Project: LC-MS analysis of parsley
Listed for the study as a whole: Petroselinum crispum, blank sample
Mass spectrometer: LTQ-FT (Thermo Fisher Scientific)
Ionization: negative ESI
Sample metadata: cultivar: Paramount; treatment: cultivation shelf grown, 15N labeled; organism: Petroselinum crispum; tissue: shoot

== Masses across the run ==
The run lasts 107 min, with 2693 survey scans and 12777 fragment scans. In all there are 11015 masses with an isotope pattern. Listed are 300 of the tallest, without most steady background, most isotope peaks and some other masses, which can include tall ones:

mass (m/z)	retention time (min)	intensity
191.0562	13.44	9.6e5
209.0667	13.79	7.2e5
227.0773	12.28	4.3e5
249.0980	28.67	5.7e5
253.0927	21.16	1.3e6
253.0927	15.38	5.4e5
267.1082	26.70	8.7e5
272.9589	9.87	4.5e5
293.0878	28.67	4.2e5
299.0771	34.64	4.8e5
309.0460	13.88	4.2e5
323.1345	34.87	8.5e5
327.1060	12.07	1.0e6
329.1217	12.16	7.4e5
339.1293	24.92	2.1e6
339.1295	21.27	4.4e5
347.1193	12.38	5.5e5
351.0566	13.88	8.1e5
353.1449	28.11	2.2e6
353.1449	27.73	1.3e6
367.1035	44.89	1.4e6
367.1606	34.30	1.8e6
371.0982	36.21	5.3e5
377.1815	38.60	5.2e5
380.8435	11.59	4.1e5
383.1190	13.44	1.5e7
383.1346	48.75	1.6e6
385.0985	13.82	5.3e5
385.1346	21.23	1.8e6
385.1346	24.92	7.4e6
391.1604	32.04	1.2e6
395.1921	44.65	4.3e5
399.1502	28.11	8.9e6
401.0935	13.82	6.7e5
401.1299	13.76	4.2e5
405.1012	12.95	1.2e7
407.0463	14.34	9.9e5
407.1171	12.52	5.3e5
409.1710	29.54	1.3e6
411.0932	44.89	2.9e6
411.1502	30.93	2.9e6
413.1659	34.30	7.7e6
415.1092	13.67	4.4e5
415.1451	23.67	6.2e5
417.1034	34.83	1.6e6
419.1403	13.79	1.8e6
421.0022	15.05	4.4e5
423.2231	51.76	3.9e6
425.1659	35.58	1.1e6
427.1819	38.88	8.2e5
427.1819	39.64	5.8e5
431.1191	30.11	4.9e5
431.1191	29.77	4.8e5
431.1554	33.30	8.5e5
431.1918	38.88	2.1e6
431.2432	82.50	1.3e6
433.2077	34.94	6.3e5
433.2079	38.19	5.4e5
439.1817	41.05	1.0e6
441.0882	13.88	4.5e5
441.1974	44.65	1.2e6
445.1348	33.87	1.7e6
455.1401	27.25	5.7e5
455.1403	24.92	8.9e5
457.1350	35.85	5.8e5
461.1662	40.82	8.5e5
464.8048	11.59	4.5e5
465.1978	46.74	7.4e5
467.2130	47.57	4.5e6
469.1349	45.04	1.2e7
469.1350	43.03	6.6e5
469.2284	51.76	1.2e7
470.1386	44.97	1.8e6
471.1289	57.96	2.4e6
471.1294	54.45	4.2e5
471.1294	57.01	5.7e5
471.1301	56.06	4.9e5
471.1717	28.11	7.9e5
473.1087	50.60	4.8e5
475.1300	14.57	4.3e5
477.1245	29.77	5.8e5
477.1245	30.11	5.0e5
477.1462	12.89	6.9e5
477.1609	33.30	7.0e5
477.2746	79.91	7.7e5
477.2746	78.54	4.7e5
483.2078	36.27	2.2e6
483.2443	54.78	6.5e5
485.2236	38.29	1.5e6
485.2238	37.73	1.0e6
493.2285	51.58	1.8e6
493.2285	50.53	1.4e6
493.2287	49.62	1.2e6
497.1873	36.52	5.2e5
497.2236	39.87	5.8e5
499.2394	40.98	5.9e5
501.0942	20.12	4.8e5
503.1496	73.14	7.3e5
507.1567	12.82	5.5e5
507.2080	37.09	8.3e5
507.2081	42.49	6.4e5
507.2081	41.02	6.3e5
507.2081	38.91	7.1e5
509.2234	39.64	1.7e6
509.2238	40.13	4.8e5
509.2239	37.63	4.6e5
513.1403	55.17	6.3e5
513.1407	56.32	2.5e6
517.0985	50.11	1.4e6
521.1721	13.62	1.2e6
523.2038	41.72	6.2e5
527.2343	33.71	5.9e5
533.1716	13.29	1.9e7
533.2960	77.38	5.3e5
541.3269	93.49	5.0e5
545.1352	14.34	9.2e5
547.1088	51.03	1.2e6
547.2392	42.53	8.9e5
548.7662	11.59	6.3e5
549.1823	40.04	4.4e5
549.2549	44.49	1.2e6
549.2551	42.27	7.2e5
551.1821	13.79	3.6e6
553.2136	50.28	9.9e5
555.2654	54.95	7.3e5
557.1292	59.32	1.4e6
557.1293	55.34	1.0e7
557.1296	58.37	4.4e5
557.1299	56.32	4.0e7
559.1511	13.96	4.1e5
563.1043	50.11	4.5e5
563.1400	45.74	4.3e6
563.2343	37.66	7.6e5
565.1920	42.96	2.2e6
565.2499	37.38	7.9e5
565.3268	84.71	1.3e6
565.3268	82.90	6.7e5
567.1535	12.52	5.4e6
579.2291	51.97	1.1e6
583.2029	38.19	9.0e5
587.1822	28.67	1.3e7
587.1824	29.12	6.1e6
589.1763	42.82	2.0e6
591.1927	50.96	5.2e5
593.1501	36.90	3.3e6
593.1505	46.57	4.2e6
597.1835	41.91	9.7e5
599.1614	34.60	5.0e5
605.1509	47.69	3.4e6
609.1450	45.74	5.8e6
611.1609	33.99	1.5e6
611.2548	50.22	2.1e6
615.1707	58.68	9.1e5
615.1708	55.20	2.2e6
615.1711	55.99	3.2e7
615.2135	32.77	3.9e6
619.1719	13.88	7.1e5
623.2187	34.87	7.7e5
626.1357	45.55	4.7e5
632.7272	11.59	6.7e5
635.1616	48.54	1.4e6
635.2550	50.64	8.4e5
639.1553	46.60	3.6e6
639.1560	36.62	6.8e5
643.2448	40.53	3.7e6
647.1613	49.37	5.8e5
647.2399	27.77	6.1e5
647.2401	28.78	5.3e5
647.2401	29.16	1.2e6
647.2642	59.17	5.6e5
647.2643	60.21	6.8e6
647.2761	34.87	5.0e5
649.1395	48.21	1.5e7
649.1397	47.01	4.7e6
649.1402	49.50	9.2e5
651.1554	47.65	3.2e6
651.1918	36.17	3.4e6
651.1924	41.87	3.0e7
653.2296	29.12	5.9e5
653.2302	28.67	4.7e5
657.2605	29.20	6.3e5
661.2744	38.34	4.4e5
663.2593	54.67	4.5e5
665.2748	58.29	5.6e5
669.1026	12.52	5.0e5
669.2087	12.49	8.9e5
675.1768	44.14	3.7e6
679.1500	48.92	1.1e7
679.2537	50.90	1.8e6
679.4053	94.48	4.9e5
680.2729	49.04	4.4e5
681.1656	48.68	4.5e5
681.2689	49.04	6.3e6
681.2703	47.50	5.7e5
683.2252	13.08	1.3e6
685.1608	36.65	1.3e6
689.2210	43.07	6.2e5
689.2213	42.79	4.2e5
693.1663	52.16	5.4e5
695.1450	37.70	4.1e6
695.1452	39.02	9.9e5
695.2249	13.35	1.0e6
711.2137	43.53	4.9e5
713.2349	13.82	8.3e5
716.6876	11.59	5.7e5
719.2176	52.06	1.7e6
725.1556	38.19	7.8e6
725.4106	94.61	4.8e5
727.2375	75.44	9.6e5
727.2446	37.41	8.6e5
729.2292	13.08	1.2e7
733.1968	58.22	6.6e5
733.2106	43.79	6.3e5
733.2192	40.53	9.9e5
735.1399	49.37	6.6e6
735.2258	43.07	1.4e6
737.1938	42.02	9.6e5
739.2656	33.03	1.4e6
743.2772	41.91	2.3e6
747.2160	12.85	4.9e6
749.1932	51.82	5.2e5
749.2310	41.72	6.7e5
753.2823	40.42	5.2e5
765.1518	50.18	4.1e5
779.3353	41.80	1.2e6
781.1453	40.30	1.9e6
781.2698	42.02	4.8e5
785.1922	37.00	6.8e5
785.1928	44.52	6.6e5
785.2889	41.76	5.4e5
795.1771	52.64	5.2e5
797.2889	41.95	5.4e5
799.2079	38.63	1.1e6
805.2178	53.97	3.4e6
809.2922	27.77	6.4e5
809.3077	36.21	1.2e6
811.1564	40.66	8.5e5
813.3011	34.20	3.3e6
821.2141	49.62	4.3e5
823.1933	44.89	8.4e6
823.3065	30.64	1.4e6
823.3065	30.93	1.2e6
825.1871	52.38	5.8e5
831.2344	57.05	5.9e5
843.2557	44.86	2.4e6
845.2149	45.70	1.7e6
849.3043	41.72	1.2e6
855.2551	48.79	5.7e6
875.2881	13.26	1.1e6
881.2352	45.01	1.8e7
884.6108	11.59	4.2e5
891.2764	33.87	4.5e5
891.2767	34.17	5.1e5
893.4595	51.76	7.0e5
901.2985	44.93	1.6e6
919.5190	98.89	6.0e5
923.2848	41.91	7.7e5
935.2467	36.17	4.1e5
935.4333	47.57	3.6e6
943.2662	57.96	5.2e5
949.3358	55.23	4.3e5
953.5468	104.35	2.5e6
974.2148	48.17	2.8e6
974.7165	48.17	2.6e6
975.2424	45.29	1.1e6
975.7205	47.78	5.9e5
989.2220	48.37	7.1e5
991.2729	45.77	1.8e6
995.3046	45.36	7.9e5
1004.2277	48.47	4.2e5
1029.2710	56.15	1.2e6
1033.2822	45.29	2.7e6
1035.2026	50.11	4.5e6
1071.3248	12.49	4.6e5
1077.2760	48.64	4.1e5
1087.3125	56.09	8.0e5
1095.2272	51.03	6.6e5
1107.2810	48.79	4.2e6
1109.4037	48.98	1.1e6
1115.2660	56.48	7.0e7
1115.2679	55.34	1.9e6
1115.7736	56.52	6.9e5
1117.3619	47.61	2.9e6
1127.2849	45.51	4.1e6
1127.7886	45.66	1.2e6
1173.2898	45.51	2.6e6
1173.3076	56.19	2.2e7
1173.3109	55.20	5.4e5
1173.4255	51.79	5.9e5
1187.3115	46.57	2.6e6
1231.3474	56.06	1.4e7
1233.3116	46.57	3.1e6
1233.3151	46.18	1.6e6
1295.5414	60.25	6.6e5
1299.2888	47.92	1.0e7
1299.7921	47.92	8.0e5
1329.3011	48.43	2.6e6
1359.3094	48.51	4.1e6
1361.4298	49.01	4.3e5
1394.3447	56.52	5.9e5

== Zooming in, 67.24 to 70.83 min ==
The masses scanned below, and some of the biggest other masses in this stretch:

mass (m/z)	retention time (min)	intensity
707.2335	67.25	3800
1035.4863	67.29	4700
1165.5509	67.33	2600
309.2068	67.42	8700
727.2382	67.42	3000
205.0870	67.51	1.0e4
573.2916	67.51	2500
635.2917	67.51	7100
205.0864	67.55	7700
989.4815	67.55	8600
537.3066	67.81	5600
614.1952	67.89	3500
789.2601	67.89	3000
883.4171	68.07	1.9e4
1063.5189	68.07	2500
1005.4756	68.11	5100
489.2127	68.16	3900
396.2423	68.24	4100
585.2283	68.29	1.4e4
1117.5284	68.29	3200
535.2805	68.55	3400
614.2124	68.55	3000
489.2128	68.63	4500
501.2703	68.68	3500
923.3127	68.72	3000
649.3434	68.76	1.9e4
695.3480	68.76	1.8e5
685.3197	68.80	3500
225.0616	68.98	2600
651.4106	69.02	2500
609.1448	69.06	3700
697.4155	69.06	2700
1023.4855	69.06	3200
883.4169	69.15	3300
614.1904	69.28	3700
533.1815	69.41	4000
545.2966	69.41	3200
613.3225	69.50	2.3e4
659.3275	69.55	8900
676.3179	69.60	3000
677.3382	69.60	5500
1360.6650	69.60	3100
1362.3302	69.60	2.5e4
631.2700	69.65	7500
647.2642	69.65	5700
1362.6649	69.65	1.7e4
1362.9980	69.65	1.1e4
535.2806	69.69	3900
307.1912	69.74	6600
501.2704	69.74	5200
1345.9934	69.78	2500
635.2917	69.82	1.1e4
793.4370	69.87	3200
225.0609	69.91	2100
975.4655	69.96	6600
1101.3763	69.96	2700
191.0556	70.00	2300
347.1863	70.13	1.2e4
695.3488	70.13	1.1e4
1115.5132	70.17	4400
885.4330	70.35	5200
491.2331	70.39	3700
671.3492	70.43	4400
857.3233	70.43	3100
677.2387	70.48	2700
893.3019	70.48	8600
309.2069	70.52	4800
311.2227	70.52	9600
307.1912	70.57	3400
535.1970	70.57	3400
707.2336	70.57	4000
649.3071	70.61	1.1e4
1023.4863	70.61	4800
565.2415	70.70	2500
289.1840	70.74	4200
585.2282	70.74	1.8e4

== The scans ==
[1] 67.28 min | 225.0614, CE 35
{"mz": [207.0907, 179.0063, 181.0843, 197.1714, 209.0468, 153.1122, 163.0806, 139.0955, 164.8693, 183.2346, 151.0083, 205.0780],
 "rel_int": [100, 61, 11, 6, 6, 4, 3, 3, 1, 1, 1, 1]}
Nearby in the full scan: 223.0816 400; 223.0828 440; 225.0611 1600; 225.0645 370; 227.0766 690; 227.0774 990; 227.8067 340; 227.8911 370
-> Best ion formula, uncertain: C7H13O8-. Another ion of the same compound would help confirm this. Some main peaks are unassigned, so the spectrum may be mixed.

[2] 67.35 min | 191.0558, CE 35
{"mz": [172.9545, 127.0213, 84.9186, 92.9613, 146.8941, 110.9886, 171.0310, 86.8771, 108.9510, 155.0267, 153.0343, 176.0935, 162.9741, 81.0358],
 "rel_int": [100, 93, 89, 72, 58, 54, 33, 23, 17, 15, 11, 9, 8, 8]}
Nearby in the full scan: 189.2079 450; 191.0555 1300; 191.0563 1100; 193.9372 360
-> Best ion formula, uncertain: C7H11O6-. Some main peaks are unassigned, so the spectrum may be mixed.

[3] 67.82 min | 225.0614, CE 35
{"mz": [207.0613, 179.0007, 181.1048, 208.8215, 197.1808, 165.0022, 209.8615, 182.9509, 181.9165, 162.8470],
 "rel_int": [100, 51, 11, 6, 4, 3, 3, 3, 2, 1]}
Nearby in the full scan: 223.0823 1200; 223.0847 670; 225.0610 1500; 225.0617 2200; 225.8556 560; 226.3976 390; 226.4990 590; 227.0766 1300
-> Ion formula C7H13O8-; adduct and structure open. This scan alone may not settle the call. Some main peaks are unassigned, so the spectrum may be mixed.

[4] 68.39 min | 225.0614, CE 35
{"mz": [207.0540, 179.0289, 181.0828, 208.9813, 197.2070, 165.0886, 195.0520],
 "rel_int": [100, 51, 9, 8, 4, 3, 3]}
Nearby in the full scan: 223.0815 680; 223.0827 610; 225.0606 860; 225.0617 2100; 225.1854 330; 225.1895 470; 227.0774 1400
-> Ion formula C7H13O8-; adduct and structure open.

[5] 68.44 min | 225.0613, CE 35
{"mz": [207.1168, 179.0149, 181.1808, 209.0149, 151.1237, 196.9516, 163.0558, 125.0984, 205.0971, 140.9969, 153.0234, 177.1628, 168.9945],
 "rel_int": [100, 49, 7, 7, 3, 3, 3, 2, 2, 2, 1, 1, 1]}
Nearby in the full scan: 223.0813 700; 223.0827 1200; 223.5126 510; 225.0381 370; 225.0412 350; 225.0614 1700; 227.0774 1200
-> Best ion formula, uncertain: C7H13O8-. This scan alone may not settle the call. Some main peaks are unassigned, so the spectrum may be mixed.

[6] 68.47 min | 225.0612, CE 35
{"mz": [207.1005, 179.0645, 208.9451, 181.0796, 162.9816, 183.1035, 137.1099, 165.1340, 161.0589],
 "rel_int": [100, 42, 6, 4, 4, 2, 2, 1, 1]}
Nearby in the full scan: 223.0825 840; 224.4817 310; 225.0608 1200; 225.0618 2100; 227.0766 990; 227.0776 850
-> Ion formula C7H13O8-; adduct and structure open. This scan alone may not settle the call. Some main peaks are unassigned, so the spectrum may be mixed.

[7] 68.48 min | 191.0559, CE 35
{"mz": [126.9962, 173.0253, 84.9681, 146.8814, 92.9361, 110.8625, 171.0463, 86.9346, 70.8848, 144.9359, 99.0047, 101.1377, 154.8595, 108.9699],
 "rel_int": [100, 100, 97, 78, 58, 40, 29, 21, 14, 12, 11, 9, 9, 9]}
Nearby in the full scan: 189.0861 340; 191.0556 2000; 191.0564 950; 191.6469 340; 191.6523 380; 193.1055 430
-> Best ion formula, uncertain: C7H11O6-. Some main peaks are unassigned, so the spectrum may be mixed.

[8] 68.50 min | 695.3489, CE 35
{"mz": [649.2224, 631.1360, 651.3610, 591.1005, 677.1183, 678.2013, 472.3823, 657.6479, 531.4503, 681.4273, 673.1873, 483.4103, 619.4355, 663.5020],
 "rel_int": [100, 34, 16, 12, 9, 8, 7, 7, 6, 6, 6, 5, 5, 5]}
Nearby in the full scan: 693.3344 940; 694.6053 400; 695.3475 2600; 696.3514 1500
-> Best ion formula, uncertain: C32H55O16-. This scan alone may not settle the call. Some main peaks are unassigned, so the spectrum may be mixed.

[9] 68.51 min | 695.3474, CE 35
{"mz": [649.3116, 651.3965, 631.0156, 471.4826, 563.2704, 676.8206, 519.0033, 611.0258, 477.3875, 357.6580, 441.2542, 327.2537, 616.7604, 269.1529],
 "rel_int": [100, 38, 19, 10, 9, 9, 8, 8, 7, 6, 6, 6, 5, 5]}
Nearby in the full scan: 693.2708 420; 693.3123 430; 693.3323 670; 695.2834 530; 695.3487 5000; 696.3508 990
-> Best ion formula, uncertain: C32H55O16-. This scan alone may not settle the call.

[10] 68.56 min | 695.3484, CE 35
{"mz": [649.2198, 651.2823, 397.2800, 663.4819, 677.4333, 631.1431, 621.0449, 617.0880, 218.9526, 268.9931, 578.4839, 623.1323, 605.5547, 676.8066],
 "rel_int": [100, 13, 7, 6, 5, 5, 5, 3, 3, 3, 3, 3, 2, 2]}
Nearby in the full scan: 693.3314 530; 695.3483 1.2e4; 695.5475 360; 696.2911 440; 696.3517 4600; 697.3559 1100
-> Best ion formula, uncertain: C32H55O16-. This scan alone may not settle the call. Some main peaks are unassigned, so the spectrum may be mixed.

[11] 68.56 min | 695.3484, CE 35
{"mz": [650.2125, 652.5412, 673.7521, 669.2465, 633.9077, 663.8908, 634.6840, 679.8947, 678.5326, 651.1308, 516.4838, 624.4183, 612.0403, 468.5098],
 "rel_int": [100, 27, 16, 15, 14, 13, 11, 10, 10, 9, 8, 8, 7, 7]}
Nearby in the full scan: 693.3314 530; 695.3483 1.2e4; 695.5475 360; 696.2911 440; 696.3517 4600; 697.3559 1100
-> Best ion formula, uncertain: C32H55O16-. This scan alone may not settle the call. Some main peaks are unassigned, so the spectrum may be mixed.

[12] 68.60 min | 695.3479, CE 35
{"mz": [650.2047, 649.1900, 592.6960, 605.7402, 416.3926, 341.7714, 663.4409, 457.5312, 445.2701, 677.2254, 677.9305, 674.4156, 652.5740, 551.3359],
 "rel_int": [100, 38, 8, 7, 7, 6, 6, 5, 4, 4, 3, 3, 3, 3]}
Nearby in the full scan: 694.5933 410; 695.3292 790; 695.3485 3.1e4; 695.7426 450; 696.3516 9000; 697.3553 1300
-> Best ion formula, uncertain: C32H55O16-. This scan alone may not settle the call. Some main peaks are unassigned, so the spectrum may be mixed.

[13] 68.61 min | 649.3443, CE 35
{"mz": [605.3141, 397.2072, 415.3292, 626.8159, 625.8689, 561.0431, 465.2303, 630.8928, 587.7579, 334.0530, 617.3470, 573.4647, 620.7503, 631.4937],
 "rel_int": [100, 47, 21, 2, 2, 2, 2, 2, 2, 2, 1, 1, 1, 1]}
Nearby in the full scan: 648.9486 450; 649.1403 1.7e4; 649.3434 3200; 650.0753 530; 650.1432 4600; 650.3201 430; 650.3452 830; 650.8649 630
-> Comes out with scan 8, and together they fit one molecule, C31H54O14, as [M+HCOO]- there and [M-H]- here. So this ion is probably C31H53O14-.

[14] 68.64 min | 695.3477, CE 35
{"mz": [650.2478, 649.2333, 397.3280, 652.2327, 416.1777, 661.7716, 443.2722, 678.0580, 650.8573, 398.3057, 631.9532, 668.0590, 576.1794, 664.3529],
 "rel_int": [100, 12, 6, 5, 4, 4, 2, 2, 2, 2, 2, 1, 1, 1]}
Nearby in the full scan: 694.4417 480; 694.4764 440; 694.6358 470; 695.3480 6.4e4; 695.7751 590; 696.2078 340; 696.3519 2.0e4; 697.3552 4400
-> Best ion formula, uncertain: C32H55O16-. This scan alone may not settle the call. Some main peaks are unassigned, so the spectrum may be mixed.

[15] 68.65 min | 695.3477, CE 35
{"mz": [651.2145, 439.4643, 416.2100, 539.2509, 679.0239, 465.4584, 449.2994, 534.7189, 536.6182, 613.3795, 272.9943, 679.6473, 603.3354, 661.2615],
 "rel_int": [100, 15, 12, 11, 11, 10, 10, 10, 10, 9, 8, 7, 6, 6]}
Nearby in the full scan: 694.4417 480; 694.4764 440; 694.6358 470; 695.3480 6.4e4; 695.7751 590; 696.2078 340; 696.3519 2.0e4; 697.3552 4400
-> Best ion formula, uncertain: C32H55O16-. This scan alone may not settle the call. Some main peaks are unassigned, so the spectrum may be mixed.

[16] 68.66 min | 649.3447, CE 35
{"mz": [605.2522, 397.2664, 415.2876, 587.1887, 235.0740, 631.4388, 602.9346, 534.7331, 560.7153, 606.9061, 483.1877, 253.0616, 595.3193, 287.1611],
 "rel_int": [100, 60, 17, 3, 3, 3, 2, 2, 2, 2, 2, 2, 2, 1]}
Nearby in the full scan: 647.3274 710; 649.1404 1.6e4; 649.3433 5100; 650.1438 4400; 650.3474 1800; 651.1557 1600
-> Appears at about the same time as scan 8, and together they fit one molecule, C31H54O14, as [M+HCOO]- there and [M-H]- here. That would make the ion C31H53O14-.

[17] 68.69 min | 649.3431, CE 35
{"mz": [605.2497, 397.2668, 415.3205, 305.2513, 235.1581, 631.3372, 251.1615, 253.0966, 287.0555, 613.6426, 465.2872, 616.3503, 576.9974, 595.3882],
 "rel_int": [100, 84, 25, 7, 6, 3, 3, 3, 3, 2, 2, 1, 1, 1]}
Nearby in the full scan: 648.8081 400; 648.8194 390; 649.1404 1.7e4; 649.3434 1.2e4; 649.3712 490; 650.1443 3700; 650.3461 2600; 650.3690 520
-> Appears at about the same time as scan 8, and the two masses fit one molecule, C31H54O14, as [M+HCOO]- there and [M-H]- here. The ion is then C31H53O14-.

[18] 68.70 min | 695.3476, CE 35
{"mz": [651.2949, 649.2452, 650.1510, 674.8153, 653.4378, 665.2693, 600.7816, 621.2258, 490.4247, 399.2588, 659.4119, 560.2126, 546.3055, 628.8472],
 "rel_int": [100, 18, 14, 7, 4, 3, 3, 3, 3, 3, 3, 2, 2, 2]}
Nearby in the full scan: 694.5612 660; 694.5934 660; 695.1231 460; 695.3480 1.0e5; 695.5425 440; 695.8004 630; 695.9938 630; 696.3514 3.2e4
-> Best ion formula, uncertain: C32H55O16-. This scan alone may not settle the call. Some main peaks are unassigned, so the spectrum may be mixed.

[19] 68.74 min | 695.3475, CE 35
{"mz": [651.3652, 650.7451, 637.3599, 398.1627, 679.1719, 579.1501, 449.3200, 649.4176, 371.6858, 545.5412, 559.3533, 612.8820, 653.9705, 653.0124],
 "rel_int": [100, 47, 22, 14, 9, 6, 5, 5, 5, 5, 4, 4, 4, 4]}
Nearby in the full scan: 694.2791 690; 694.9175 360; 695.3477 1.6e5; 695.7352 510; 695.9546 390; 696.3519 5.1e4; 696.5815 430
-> Best ion formula, uncertain: C32H55O16-. This scan alone may not settle the call.

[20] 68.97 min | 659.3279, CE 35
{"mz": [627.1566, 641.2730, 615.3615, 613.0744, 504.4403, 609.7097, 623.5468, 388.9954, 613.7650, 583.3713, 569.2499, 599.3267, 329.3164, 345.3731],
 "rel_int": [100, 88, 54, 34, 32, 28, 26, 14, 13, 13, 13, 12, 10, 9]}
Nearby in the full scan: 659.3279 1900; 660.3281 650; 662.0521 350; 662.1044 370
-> Best ion formula, uncertain: C32H51O14-. Some main peaks are unassigned, so the spectrum may be mixed.

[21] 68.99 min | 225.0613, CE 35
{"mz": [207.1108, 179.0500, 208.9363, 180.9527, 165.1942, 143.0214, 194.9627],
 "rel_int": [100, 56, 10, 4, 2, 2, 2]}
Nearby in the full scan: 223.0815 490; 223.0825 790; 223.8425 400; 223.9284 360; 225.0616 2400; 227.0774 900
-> Best ion formula, uncertain: C7H13O8-. Some main peaks are unassigned, so the spectrum may be mixed.

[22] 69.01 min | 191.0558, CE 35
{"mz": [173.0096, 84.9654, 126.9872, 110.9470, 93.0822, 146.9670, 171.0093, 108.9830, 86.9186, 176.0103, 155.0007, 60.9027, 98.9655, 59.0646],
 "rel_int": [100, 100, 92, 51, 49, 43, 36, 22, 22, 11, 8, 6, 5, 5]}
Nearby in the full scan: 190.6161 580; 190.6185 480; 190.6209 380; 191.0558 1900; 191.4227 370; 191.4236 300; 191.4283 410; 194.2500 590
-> Best ion formula, uncertain: C7H11O6-. Some main peaks are unassigned, so the spectrum may be mixed. The spectrum may be mixed.

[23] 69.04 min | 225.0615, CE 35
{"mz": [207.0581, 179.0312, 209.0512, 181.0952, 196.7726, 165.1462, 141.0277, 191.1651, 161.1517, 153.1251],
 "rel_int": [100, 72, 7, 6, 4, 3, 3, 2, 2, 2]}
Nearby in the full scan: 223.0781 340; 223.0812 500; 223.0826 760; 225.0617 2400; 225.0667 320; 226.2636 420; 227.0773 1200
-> Best ion formula, uncertain: C7H13O8-. Another ion of the same compound would help confirm this. Some main peaks are unassigned, so the spectrum may be mixed.

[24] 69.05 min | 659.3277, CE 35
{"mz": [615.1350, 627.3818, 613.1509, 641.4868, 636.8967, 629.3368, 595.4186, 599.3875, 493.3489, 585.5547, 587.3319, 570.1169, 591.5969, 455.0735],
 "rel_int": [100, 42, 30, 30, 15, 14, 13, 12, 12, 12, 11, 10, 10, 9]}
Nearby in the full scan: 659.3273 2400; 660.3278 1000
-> Best ion formula, uncertain: C32H51O14-. Some main peaks are unassigned, so the spectrum may be mixed.

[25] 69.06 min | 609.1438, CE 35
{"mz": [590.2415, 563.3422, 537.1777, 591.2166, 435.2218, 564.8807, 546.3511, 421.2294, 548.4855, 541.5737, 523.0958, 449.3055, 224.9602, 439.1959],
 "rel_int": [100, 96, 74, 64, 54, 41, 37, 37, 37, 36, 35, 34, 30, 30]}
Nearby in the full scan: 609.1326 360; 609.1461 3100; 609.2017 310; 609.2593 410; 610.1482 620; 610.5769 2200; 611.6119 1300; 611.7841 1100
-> Best ion formula, uncertain: C27H29O16-. This scan alone may not settle the call. Some main peaks are unassigned, so the spectrum may be mixed.

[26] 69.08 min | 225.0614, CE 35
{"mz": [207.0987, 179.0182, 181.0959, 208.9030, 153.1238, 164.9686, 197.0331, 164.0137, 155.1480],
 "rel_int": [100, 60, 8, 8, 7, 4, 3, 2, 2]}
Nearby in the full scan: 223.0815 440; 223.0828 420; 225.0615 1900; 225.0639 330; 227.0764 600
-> Best ion formula, uncertain: C7H13O8-. Some main peaks are unassigned, so the spectrum may be mixed.

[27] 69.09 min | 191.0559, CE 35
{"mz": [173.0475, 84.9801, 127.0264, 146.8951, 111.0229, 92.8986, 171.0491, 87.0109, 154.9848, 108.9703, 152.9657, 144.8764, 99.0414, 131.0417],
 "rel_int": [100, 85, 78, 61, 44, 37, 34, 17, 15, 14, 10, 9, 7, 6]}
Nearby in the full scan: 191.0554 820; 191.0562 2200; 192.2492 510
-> Best ion formula, uncertain: C7H11O6-. Some main peaks are unassigned, so the spectrum may be mixed.

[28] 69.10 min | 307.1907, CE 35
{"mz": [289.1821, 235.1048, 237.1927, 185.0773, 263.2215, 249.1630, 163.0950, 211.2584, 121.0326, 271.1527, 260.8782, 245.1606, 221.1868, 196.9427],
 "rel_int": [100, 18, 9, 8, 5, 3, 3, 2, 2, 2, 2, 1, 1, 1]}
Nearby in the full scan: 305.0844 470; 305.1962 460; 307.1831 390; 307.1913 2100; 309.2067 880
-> Best ion formula, uncertain: C18H27O4-.
Peak formulas, by exact mass: 289.1821 = C18H25O3- loss of H2O

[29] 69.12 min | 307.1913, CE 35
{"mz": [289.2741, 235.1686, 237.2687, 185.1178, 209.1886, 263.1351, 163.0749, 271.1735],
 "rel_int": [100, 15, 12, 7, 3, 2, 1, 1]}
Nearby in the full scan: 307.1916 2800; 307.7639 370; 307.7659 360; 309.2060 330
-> Best ion formula, uncertain: C18H27O4-. Some main peaks are unassigned, so the spectrum may be mixed.

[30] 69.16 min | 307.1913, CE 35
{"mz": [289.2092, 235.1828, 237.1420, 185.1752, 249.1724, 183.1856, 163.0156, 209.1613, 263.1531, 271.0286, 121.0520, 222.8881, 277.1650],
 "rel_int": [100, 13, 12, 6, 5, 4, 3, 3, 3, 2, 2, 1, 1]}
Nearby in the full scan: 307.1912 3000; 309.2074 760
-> Best ion formula, uncertain: C18H27O4-. This scan alone may not settle the call. Some main peaks are unassigned, so the spectrum may be mixed.

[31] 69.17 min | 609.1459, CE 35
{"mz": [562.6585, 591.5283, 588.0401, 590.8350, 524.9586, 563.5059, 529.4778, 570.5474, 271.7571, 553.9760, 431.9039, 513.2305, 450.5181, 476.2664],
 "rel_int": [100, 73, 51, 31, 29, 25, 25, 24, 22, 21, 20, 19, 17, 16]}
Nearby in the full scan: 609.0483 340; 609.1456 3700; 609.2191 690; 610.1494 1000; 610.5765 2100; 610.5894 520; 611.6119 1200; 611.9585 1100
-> Best ion formula, uncertain: C27H29O16-. Some main peaks are unassigned, so the spectrum may be mixed.

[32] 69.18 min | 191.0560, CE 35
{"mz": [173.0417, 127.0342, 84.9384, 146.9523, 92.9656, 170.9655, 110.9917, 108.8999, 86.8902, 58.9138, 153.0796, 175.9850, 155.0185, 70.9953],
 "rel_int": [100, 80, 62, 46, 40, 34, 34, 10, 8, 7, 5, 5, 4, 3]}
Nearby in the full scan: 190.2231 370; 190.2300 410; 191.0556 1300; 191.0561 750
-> Ion C7H11O6-, likely [M-H]- of C7H12O6; structure open. Some main peaks are unassigned, so the spectrum may be mixed.

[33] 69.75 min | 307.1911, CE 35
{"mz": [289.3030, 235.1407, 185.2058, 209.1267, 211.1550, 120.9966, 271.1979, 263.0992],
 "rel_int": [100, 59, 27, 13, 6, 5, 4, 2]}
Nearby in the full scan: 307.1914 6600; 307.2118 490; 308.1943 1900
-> Best ion formula, uncertain: C18H27O4-. Some main peaks are unassigned, so the spectrum may be mixed.

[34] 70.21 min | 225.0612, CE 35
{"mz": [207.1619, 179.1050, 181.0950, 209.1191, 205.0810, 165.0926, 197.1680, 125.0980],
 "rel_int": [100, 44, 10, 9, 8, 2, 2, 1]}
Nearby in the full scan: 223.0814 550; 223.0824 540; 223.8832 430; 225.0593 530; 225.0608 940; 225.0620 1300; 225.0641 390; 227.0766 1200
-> Best ion formula, uncertain: C7H13O8-. This scan alone may not settle the call. Some main peaks are unassigned, so the spectrum may be mixed. The spectrum may be mixed.

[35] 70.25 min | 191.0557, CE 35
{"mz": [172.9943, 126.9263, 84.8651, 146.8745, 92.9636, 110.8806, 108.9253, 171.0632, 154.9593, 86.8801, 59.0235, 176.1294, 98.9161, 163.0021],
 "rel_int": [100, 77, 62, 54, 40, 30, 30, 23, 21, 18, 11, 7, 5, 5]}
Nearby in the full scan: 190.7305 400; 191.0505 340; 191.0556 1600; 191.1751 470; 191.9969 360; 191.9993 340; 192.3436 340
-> Best ion formula, uncertain: C7H11O6-. Some main peaks are unassigned, so the spectrum may be mixed.

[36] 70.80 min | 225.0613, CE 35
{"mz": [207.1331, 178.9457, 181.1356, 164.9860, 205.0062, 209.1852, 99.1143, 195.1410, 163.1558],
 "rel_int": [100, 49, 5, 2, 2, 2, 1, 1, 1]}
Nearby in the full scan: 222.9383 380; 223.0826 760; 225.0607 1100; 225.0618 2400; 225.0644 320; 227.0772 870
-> Best ion formula, uncertain: C7H13O8-. This scan alone may not settle the call. Some main peaks are unassigned, so the spectrum may be mixed.

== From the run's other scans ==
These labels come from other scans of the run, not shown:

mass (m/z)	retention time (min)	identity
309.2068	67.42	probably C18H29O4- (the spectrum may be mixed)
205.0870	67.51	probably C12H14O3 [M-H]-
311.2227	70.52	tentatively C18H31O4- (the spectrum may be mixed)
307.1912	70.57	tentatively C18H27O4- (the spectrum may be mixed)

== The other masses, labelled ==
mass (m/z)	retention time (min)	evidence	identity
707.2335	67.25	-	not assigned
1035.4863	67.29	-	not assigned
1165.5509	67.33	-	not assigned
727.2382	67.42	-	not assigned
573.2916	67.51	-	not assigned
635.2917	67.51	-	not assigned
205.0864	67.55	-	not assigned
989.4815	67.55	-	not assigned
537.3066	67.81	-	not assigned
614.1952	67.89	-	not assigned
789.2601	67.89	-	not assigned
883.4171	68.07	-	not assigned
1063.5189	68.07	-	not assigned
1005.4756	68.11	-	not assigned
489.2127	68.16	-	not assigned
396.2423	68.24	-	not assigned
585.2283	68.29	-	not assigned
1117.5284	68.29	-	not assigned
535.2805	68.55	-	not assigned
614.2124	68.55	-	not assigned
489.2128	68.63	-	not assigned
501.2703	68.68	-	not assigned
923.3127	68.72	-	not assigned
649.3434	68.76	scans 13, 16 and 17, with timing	probably [M-H]- of the molecule that gives 695.3480 (tentatively C31H54O14)
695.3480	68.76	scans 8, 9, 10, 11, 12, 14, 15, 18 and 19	tentatively C32H55O16- (the spectrum may be mixed), which with 649.3434 and 685.3197 fits [M+HCOO]- of C31H54O14
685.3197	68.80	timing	probably [M+Cl]- of the molecule that gives 695.3480 (tentatively C31H54O14)
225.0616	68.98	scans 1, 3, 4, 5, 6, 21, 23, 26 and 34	tentatively C7H13O8- (the spectrum may be mixed)
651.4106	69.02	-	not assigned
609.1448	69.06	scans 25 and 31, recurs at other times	tentatively C27H29O16- (the spectrum may be mixed) (perhaps background, or a peak's tail)
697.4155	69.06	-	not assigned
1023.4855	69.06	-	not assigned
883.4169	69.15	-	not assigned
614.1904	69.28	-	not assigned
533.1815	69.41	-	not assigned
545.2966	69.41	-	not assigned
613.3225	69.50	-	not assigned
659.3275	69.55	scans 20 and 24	tentatively C32H51O14- (the spectrum may be mixed)
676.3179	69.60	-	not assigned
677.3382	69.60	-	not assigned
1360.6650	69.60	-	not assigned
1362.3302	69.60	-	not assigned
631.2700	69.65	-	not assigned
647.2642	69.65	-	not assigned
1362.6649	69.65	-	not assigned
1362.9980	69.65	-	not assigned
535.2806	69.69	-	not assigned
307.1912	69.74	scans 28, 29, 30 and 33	tentatively C18H27O4-
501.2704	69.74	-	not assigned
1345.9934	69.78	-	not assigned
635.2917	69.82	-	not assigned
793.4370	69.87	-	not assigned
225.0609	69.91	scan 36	tentatively C7H13O8- (the spectrum may be mixed)
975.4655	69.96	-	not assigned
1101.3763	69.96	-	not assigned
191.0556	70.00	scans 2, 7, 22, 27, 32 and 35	probably C7H12O6 [M-H]- (the spectrum may be mixed)
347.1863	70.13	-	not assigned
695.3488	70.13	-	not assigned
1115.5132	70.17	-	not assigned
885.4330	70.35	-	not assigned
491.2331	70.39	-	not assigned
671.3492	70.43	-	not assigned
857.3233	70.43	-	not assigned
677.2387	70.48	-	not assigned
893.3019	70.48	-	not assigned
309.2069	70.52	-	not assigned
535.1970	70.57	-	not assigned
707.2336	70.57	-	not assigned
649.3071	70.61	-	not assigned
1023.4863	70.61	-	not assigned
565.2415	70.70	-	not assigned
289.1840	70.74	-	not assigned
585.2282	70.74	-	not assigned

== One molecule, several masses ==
- At 68.76 min, 3 masses probably come from one molecule, C31H54O14: 695.3480 [M+HCOO]-, 649.3434 [M-H]- and 685.3197 [M+Cl]-.